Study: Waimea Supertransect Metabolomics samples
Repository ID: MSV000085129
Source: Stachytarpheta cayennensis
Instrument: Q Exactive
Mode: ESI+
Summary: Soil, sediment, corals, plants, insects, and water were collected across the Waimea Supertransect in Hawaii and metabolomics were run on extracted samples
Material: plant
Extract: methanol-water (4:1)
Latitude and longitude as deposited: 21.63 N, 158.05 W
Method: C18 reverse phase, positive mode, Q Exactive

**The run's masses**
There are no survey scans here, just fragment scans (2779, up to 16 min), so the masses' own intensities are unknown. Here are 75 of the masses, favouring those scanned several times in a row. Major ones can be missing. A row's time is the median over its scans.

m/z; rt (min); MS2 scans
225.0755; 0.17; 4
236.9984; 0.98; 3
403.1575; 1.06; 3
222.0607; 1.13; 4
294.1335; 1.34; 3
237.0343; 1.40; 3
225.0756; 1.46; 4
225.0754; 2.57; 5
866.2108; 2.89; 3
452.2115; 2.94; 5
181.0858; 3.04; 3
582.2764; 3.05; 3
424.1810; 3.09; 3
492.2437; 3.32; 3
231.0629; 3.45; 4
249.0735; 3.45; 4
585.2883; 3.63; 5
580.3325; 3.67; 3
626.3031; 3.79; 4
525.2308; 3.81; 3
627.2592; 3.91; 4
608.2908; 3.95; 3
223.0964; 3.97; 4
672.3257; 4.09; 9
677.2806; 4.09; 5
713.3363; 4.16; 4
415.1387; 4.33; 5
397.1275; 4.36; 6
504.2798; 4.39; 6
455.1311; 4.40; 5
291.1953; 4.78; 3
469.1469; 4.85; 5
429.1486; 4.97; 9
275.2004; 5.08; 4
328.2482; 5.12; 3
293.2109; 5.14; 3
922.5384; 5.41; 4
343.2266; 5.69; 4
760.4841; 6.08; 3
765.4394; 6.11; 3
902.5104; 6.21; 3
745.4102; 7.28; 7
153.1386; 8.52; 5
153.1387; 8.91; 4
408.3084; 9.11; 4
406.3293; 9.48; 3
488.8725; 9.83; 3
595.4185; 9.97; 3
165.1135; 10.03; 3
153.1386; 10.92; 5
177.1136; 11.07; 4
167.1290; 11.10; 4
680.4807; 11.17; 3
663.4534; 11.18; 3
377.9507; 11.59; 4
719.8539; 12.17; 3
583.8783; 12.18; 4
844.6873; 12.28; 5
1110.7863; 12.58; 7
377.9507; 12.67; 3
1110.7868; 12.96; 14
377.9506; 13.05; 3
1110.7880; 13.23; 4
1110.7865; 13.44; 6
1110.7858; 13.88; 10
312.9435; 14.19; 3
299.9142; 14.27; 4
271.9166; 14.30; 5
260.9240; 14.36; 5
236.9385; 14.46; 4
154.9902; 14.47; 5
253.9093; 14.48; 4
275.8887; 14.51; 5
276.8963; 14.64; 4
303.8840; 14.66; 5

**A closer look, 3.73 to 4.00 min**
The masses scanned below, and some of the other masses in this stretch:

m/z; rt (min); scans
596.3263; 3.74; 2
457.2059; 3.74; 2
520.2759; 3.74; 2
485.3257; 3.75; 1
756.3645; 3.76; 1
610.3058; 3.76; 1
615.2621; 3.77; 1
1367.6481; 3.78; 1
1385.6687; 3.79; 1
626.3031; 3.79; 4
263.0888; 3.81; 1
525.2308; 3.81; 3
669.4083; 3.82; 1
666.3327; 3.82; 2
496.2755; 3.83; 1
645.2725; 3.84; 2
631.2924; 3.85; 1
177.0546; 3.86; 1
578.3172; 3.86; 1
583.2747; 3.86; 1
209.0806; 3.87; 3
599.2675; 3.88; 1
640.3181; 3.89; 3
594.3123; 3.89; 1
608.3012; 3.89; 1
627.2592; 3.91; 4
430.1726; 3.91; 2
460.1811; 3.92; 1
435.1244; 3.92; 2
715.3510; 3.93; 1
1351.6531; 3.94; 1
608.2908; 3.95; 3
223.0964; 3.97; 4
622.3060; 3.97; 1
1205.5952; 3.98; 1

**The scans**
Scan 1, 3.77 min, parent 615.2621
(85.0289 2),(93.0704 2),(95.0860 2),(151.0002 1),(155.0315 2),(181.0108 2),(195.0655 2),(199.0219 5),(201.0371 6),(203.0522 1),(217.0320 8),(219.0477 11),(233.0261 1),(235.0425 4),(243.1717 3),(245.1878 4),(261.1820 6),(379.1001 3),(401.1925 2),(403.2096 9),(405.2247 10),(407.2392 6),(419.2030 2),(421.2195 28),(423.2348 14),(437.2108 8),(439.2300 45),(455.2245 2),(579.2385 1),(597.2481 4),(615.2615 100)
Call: Ion C27H44NaO14+, likely [M+Na]+ of C27H44O14; structure open. Another ion of the same compound would help confirm this.
Fragment ions: 85.0289 = C4H5O2+; 93.0704 = C7H9+; 155.0315 = C5H8NaO4+; 199.0219 = C6H8NaO6+; 201.0371 = C6H10NaO6+; 217.0320 = C6H10NaO7+; 219.0477 = C6H12NaO7+; 235.0425 = C6H12NaO8+; 243.1717 = C15H24NaO+; 245.1878 = C15H26NaO+; 261.1820 = C15H26NaO2+; 379.1001 = C16H20NaO9+; 403.2096 = C21H32NaO6+; 405.2247 = C21H34NaO6+; 421.2195 = C21H34NaO7+; 423.2348 = C21H36NaO7+; 439.2300 = C21H36NaO8+; 615.2615 = C27H44NaO14+ precursor

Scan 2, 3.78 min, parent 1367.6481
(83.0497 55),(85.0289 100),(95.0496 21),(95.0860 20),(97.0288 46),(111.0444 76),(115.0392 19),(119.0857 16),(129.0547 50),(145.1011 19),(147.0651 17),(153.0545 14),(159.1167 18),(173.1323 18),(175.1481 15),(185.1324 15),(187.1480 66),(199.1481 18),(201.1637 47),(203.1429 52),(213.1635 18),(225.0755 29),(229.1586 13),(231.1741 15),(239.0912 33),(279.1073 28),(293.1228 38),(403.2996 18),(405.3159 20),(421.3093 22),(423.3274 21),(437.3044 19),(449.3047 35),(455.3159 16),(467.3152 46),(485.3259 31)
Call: Ion formula probably C64H103O31+.
Fragment ions: 83.0497 = C5H7O+; 85.0289 = C4H5O2+; 95.0496 = C6H7O+; 95.0860 = C7H11+; 97.0288 = C5H5O2+; 111.0444 = C6H7O2+; 115.0392 = C5H7O3+; 119.0857 = C9H11+; 129.0547 = C6H9O3+; 145.1011 = C11H13+; 147.0651 = C6H11O4+; 153.0545 = C8H9O3+; 159.1167 = C12H15+; 173.1323 = C13H17+; 175.1481 = C13H19+; 185.1324 = C14H17+; 187.1480 = C14H19+; 199.1481 = C15H19+; 201.1637 = C15H21+; 203.1429 = C14H19O+; 213.1635 = C16H21+; 225.0755 = C11H13O5+; 229.1586 = C16H21O+; 231.1741 = C16H23O+; 239.0912 = C12H15O5+; 279.1073 = C11H19O8+; 293.1228 = C12H21O8+; 403.2996 = C29H39O+; 405.3159 = C29H41O+; 423.3274 = C29H43O2+; 437.3044 = C29H41O3+; 449.3047 = C30H41O3+; 455.3159 = C29H43O4+; 467.3152 = C30H43O4+; 485.3259 = C30H45O5+

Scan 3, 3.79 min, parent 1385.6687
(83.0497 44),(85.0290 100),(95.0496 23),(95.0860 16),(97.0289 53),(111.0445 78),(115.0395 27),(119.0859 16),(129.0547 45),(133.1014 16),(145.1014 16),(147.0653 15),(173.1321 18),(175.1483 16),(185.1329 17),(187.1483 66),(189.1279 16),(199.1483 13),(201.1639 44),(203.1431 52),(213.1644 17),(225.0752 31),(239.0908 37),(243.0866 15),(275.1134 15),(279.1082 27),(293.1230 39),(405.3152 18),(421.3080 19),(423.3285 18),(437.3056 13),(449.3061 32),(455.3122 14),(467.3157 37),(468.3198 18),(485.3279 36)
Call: Fragments with one fitting formula: 147.0653 C6H11O4+, 145.1014 C11H13+, 133.1014 C10H13+, 129.0547 C6H9O3+, 119.0859 C9H11+, 115.0395 C5H7O3+, 111.0445 C6H7O2+, 97.0289 C5H5O2+, 95.0860 C7H11+, 95.0496 C6H7O+, 85.0290 C4H5O2+, 83.0497 C5H7O+. No formula scored well. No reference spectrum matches.

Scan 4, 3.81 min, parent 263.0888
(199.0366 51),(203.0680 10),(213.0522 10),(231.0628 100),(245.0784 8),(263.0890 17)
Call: Ion C12H16NaO5+, likely [M+Na]+ of C12H16O5; structure open. This scan alone may not settle the call.
Fragment ions: 203.0680 = C10H12NaO3+ (C2H4O2 lost); 231.0628 = C11H12NaO4+ (CH4O lost); 245.0784 = C12H14NaO4+ (H2O lost); 263.0890 = C12H16NaO5+ precursor

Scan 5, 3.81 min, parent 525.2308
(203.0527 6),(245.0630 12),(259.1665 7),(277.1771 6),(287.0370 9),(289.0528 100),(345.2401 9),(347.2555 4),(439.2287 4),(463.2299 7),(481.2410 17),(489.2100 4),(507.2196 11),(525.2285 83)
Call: Ion C24H38NaO11+, likely [M+Na]+ of C24H38O11; structure open.
Fragment ions: 203.0527 = C6H12NaO6+; 245.0630 = C8H14NaO7+; 259.1665 = C15H24NaO2+; 277.1771 = C15H26NaO3+; 287.0370 = C9H12NaO9+; 289.0528 = C9H14NaO9+; 345.2401 = C20H34NaO3+; 463.2299 = C23H36NaO8+ (CH2O3 lost); 481.2410 = C23H38NaO9+ (CO2 lost); 507.2196 = C24H36NaO10+ (H2O lost); 525.2285 = C24H38NaO11+ precursor

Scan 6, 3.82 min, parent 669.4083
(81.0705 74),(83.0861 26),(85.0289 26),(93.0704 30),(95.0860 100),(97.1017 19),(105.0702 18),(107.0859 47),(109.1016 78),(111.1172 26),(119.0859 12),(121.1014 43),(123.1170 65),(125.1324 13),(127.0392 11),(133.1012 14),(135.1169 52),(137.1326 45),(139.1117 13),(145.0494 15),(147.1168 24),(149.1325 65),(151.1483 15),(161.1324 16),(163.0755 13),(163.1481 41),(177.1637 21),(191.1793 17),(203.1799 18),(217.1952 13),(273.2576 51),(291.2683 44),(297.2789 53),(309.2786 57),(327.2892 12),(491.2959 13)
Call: Ion C32H61O14+, likely [M+H]+ of C32H60O14; structure open. Likely class: Fatty Acyls.
Fragment ions: 81.0705 = C6H9+; 83.0861 = C6H11+; 85.0289 = C4H5O2+; 93.0704 = C7H9+; 95.0860 = C7H11+; 97.1017 = C7H13+; 105.0702 = C8H9+; 107.0859 = C8H11+; 109.1016 = C8H13+; 111.1172 = C8H15+; 119.0859 = C9H11+; 121.1014 = C9H13+; 123.1170 = C9H15+; 125.1324 = C9H17+; 127.0392 = C6H7O3+; 133.1012 = C10H13+; 135.1169 = C10H15+; 137.1326 = C10H17+; 139.1117 = C9H15O+; 145.0494 = C6H9O4+; 147.1168 = C11H15+; 149.1325 = C11H17+; 151.1483 = C11H19+; 161.1324 = C12H17+; 163.0755 = C10H11O2+; 163.1481 = C12H19+; 177.1637 = C13H21+; 191.1793 = C14H23+; 203.1799 = C15H23+; 217.1952 = C16H25+; 273.2576 = C20H33+; 291.2683 = C20H35O+; 297.2789 = C19H37O2+; 309.2786 = C20H37O2+; 327.2892 = C20H39O3+

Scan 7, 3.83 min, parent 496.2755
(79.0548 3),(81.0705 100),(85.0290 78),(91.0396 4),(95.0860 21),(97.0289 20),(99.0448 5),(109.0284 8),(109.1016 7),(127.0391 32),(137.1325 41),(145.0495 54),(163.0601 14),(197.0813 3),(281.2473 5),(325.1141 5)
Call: [M+NH4]+ of C22H38O11; a weak lead is Jasminoside N, CC(C)=CCCC(C)=CCOC1OC(COC2OC(CO)C(O)C(O)C2O)C(O)C(O)C1O or something close to it. Likely class: Prenol lipids.
Chance of each structure for C22H38O11 [M+NH4]+: Jasminoside N, CC(C)=CCCC(C)=CCOC1OC(COC2OC(CO)C(O)C(O)C2O)C(O)C(O)C1O 12%; C=CC(C)(CCC=C(C)C)OC1OC(CO)C(OC2OC(CO)C(O)C(O)C2O)C(O)C1O 9%; CC(C)=CCCC(C)=CCOC1OC(CO)C(OC2OC(CO)C(O)C(O)C2O)C(O)C1O 6%; C=CC(C)(CCC=C(C)C)OC1OC(COC2OC(CO)C(O)C(O)C2O)C(O)C(O)C1O (in silico) 3%; not listed 70%
Fragment ions: 81.0705 = C6H9+; 85.0290 = C4H5O2+; 95.0860 = C7H11+; 97.0289 = C5H5O2+; 99.0448 = C5H7O2+; 109.0284 = C6H5O2+; 109.1016 = C8H13+; 127.0391 = C6H7O3+; 137.1325 = C10H17+; 145.0495 = C6H9O4+; 163.0601 = C6H11O5+; 281.2473 = C18H33O2+; 325.1141 = C12H21O10+

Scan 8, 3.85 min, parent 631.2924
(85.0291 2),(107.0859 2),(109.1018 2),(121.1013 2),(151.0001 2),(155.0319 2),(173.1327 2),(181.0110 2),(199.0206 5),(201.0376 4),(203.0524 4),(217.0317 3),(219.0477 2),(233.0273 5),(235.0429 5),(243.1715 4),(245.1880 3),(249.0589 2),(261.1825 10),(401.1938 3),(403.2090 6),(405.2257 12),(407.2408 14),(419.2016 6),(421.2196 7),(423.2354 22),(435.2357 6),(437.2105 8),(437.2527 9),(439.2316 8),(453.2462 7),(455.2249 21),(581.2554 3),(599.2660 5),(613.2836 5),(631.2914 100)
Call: Neutral losses: H2O to 613.2836, CH4O to 599.2660. Fragments with one fitting formula: 173.1327 C13H17+, 121.1013 C9H13+, 109.1018 C8H13+, 107.0859 C8H11+. No formula scored well. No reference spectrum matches.

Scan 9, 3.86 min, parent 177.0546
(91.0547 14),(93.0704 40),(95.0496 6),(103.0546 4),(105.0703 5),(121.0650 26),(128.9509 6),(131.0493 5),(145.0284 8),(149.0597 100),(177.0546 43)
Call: Ion formula C10H9O3+; adduct and structure open.
Fragment ions: 91.0547 = C7H7+ (C3H2O3 lost); 93.0704 = C7H9+ (C3O3 lost); 95.0496 = C6H7O+ (C4H2O2 lost); 103.0546 = C8H7+ (C2H2O3 lost); 105.0703 = C8H9+ (C2O3 lost); 121.0650 = C8H9O+ (C2O2 lost); 131.0493 = C9H7O+ (CH2O2 lost); 145.0284 = C9H5O2+ (CH4O lost); 149.0597 = C9H9O2+ (CO lost); 177.0546 = C10H9O3+ precursor

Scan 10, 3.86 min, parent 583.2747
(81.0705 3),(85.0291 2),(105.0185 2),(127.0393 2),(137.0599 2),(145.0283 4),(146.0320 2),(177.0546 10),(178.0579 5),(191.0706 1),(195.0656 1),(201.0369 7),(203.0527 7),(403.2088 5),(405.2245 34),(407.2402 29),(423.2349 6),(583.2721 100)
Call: Ion formula probably C27H44NaO12+.
Fragment ions: 81.0705 = C6H9+; 85.0291 = C4H5O2+; 105.0185 = C3H5O4+; 127.0393 = C6H7O3+; 137.0599 = C8H9O2+; 145.0283 = C9H5O2+; 177.0546 = C10H9O3+; 201.0369 = C6H10NaO6+; 203.0527 = C6H12NaO6+; 403.2088 = C21H32NaO6+; 405.2245 = C21H34NaO6+; 407.2402 = C21H36NaO6+; 423.2349 = C21H36NaO7+; 583.2721 = C27H44NaO12+ precursor

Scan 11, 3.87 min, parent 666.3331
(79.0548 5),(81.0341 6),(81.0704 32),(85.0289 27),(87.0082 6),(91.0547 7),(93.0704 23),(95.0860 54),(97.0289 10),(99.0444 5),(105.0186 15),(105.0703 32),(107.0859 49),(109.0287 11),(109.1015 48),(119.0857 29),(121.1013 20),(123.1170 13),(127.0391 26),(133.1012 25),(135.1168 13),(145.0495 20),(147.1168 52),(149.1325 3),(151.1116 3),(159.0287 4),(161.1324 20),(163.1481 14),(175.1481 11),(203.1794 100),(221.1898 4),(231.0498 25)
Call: Ion C30H52NO15+, likely [M+NH4]+ of C30H48O15; structure open.
Fragment ions: 79.0548 = C6H7+; 81.0341 = C5H5O+; 81.0704 = C6H9+; 85.0289 = C4H5O2+; 87.0082 = C3H3O3+; 91.0547 = C7H7+; 93.0704 = C7H9+; 95.0860 = C7H11+; 97.0289 = C5H5O2+; 99.0444 = C5H7O2+; 105.0186 = C3H5O4+; 105.0703 = C8H9+; 107.0859 = C8H11+; 109.0287 = C6H5O2+; 109.1015 = C8H13+; 119.0857 = C9H11+; 121.1013 = C9H13+; 123.1170 = C9H15+; 127.0391 = C6H7O3+; 133.1012 = C10H13+; 135.1168 = C10H15+; 145.0495 = C6H9O4+; 147.1168 = C11H15+; 159.0287 = C6H7O5+; 161.1324 = C12H17+; 163.1481 = C12H19+; 175.1481 = C13H19+; 203.1794 = C15H23+; 221.1898 = C15H25O+; 231.0498 = C9H11O7+

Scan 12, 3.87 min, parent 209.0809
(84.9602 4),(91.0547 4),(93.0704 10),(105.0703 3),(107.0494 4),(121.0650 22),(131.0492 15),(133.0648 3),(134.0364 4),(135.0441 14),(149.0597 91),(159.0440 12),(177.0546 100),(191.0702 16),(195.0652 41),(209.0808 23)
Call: Ion formula C11H13O4+; adduct and structure open.
Fragment ions: 91.0547 = C7H7+; 93.0704 = C7H9+; 121.0650 = C8H9O+ (C3H4O3 lost); 131.0492 = C9H7O+ (C2H6O3 lost); 135.0441 = C8H7O2+ (C3H6O2 lost); 149.0597 = C9H9O2+ (C2H4O2 lost); 159.0440 = C10H7O2+; 177.0546 = C10H9O3+ (CH4O lost); 191.0702 = C11H11O3+ (H2O lost); 195.0652 = C10H11O4+ (CH2 lost); 209.0808 = C11H13O4+ precursor

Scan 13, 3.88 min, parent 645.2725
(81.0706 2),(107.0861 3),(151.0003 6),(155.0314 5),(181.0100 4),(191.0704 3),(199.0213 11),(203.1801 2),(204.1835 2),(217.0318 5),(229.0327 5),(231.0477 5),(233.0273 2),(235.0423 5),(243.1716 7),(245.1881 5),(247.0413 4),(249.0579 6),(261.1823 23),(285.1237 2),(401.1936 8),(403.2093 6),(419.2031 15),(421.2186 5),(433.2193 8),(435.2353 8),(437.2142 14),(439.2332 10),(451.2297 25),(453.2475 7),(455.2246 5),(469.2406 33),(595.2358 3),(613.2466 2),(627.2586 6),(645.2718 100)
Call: Ion C28H46NaO15+, likely [M+Na]+ of C28H46O15; structure open.
Fragment ions: 81.0706 = C6H9+; 107.0861 = C8H11+; 151.0003 = C5H4NaO4+; 155.0314 = C5H8NaO4+; 191.0704 = C11H11O3+; 199.0213 = C6H8NaO6+; 203.1801 = C15H23+; 217.0318 = C6H10NaO7+; 229.0327 = C7H10NaO7+; 231.0477 = C7H12NaO7+; 233.0273 = C6H10NaO8+; 235.0423 = C6H12NaO8+; 243.1716 = C15H24NaO+; 245.1881 = C15H26NaO+; 249.0579 = C7H14NaO8+; 261.1823 = C15H26NaO2+; 401.1936 = C21H30NaO6+; 403.2093 = C21H32NaO6+; 433.2193 = C22H34NaO7+; 435.2353 = C22H36NaO7+; 437.2142 = C21H34NaO8+; 439.2332 = C23H35O8+; 451.2297 = C22H36NaO8+; 455.2246 = C21H36NaO9+; 469.2406 = C22H38NaO9+; 613.2466 = C27H42NaO14+ (CH4O lost); 645.2718 = C28H46NaO15+ precursor

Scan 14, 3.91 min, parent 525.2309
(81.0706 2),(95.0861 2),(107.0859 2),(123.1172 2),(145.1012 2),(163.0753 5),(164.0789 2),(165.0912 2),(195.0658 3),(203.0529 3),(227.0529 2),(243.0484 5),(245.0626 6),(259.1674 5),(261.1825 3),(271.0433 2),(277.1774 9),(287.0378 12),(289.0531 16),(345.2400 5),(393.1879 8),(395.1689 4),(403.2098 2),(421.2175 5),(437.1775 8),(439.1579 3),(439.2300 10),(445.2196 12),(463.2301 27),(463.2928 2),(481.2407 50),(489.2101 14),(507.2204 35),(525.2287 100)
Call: Ion C24H38NaO11+, likely [M+Na]+ of C24H38O11; structure open.
Fragment ions: 81.0706 = C6H9+; 107.0859 = C8H11+; 163.0753 = C10H11O2+; 165.0912 = C10H13O2+; 195.0658 = C10H11O4+; 203.0529 = C6H12NaO6+; 227.0529 = C8H12NaO6+; 243.0484 = C8H12NaO7+; 245.0626 = C8H14NaO7+; 259.1674 = C15H24NaO2+; 261.1825 = C15H26NaO2+; 271.0433 = C9H12NaO8+; 277.1774 = C15H26NaO3+; 287.0378 = C9H12NaO9+; 289.0531 = C9H14NaO9+; 345.2400 = C20H34NaO3+; 393.1879 = C19H30NaO7+; 395.1689 = C18H28NaO8+; 437.1775 = C20H30NaO9+ (C4H8O2 lost); 439.1579 = C19H28NaO10+ (C5H10O lost); 439.2300 = C21H36NaO8+ (C3H2O3 lost); 445.2196 = C23H34NaO7+ (CH4O4 lost); 463.2301 = C23H36NaO8+ (CH2O3 lost); 481.2407 = C23H38NaO9+ (CO2 lost); 507.2204 = C24H36NaO10+ (H2O lost); 525.2287 = C24H38NaO11+ precursor

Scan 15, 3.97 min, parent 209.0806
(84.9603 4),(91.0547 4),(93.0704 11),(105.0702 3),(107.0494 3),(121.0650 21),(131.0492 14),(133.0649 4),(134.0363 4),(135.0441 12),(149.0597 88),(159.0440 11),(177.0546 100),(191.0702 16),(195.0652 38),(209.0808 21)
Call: Ion formula C11H13O4+; adduct and structure open.
Fragment ions: 91.0547 = C7H7+; 93.0704 = C7H9+; 121.0650 = C8H9O+ (C3H4O3 lost); 131.0492 = C9H7O+ (C2H6O3 lost); 135.0441 = C8H7O2+ (C3H6O2 lost); 149.0597 = C9H9O2+ (C2H4O2 lost); 159.0440 = C10H7O2+; 177.0546 = C10H9O3+ (CH4O lost); 191.0702 = C11H11O3+ (H2O lost); 195.0652 = C10H11O4+ (CH2 lost); 209.0808 = C11H13O4+ precursor

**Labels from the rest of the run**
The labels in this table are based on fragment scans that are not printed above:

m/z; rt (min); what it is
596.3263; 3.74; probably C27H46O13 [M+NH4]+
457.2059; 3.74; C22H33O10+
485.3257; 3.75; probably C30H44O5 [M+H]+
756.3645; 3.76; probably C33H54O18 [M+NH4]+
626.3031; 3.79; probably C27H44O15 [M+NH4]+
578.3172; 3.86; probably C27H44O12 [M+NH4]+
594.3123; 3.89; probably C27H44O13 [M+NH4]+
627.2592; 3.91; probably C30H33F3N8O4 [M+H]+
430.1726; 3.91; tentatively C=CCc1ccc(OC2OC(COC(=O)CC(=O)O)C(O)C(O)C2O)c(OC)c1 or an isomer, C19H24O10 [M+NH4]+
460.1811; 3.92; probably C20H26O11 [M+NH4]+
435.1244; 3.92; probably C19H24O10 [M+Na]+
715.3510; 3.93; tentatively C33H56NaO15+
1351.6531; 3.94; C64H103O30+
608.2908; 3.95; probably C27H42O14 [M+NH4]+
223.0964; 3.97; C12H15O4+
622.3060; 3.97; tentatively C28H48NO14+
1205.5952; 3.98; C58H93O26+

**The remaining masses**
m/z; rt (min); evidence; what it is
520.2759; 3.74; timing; probably [M+NH4]+ of the molecule that gives 525.2308 (C24H38O11)
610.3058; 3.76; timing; probably [M+NH4]+ of the molecule that gives 615.2621 (C27H44O14)
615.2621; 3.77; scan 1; probably C27H44O14 [M+Na]+
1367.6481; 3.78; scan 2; tentatively C64H103O31+
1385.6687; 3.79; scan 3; unknown
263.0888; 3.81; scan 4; probably C12H16O5 [M+Na]+
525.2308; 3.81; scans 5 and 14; probably C24H38O11 [M+Na]+
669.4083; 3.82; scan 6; probably C32H60O14 [M+H]+
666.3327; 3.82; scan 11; probably C30H48O15 [M+NH4]+
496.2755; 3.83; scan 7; tentatively Jasminoside N or an isomer, C22H38O11 [M+NH4]+
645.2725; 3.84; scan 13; probably C28H46O15 [M+Na]+
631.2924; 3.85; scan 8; unknown
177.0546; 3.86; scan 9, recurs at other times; C10H9O3+ (perhaps background, or a peak's tail)
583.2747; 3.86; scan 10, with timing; probably [M+Na]+ of the molecule that gives 578.3172 (C27H44O12)
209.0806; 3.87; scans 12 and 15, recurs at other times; C11H13O4+ (perhaps background, or a peak's tail)
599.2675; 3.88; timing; probably [M+Na]+ of the molecule that gives 594.3123 (C27H44O13)
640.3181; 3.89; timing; probably [M+NH4]+ of the molecule that gives 645.2725 (C28H46O15)
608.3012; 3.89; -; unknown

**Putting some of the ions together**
- At 3.77 min, 2 masses probably come from one molecule, C27H44O14: 615.2621 [M+Na]+ and 610.3058 [M+NH4]+.
- At 3.81 min, 2 masses probably come from one molecule, C24H38O11: 525.2308 [M+Na]+ and 520.2759 [M+NH4]+.
- At 3.84 min, 2 masses probably come from one molecule, C28H46O15: 645.2725 [M+Na]+ and 640.3181 [M+NH4]+.
- At 3.86 min, 2 masses probably come from one molecule, C27H44O12: 578.3172 [M+NH4]+ and 583.2747 [M+Na]+.
- At 3.89 min, 2 masses probably come from one molecule, C27H44O13: 594.3123 [M+NH4]+ and 599.2675 [M+Na]+.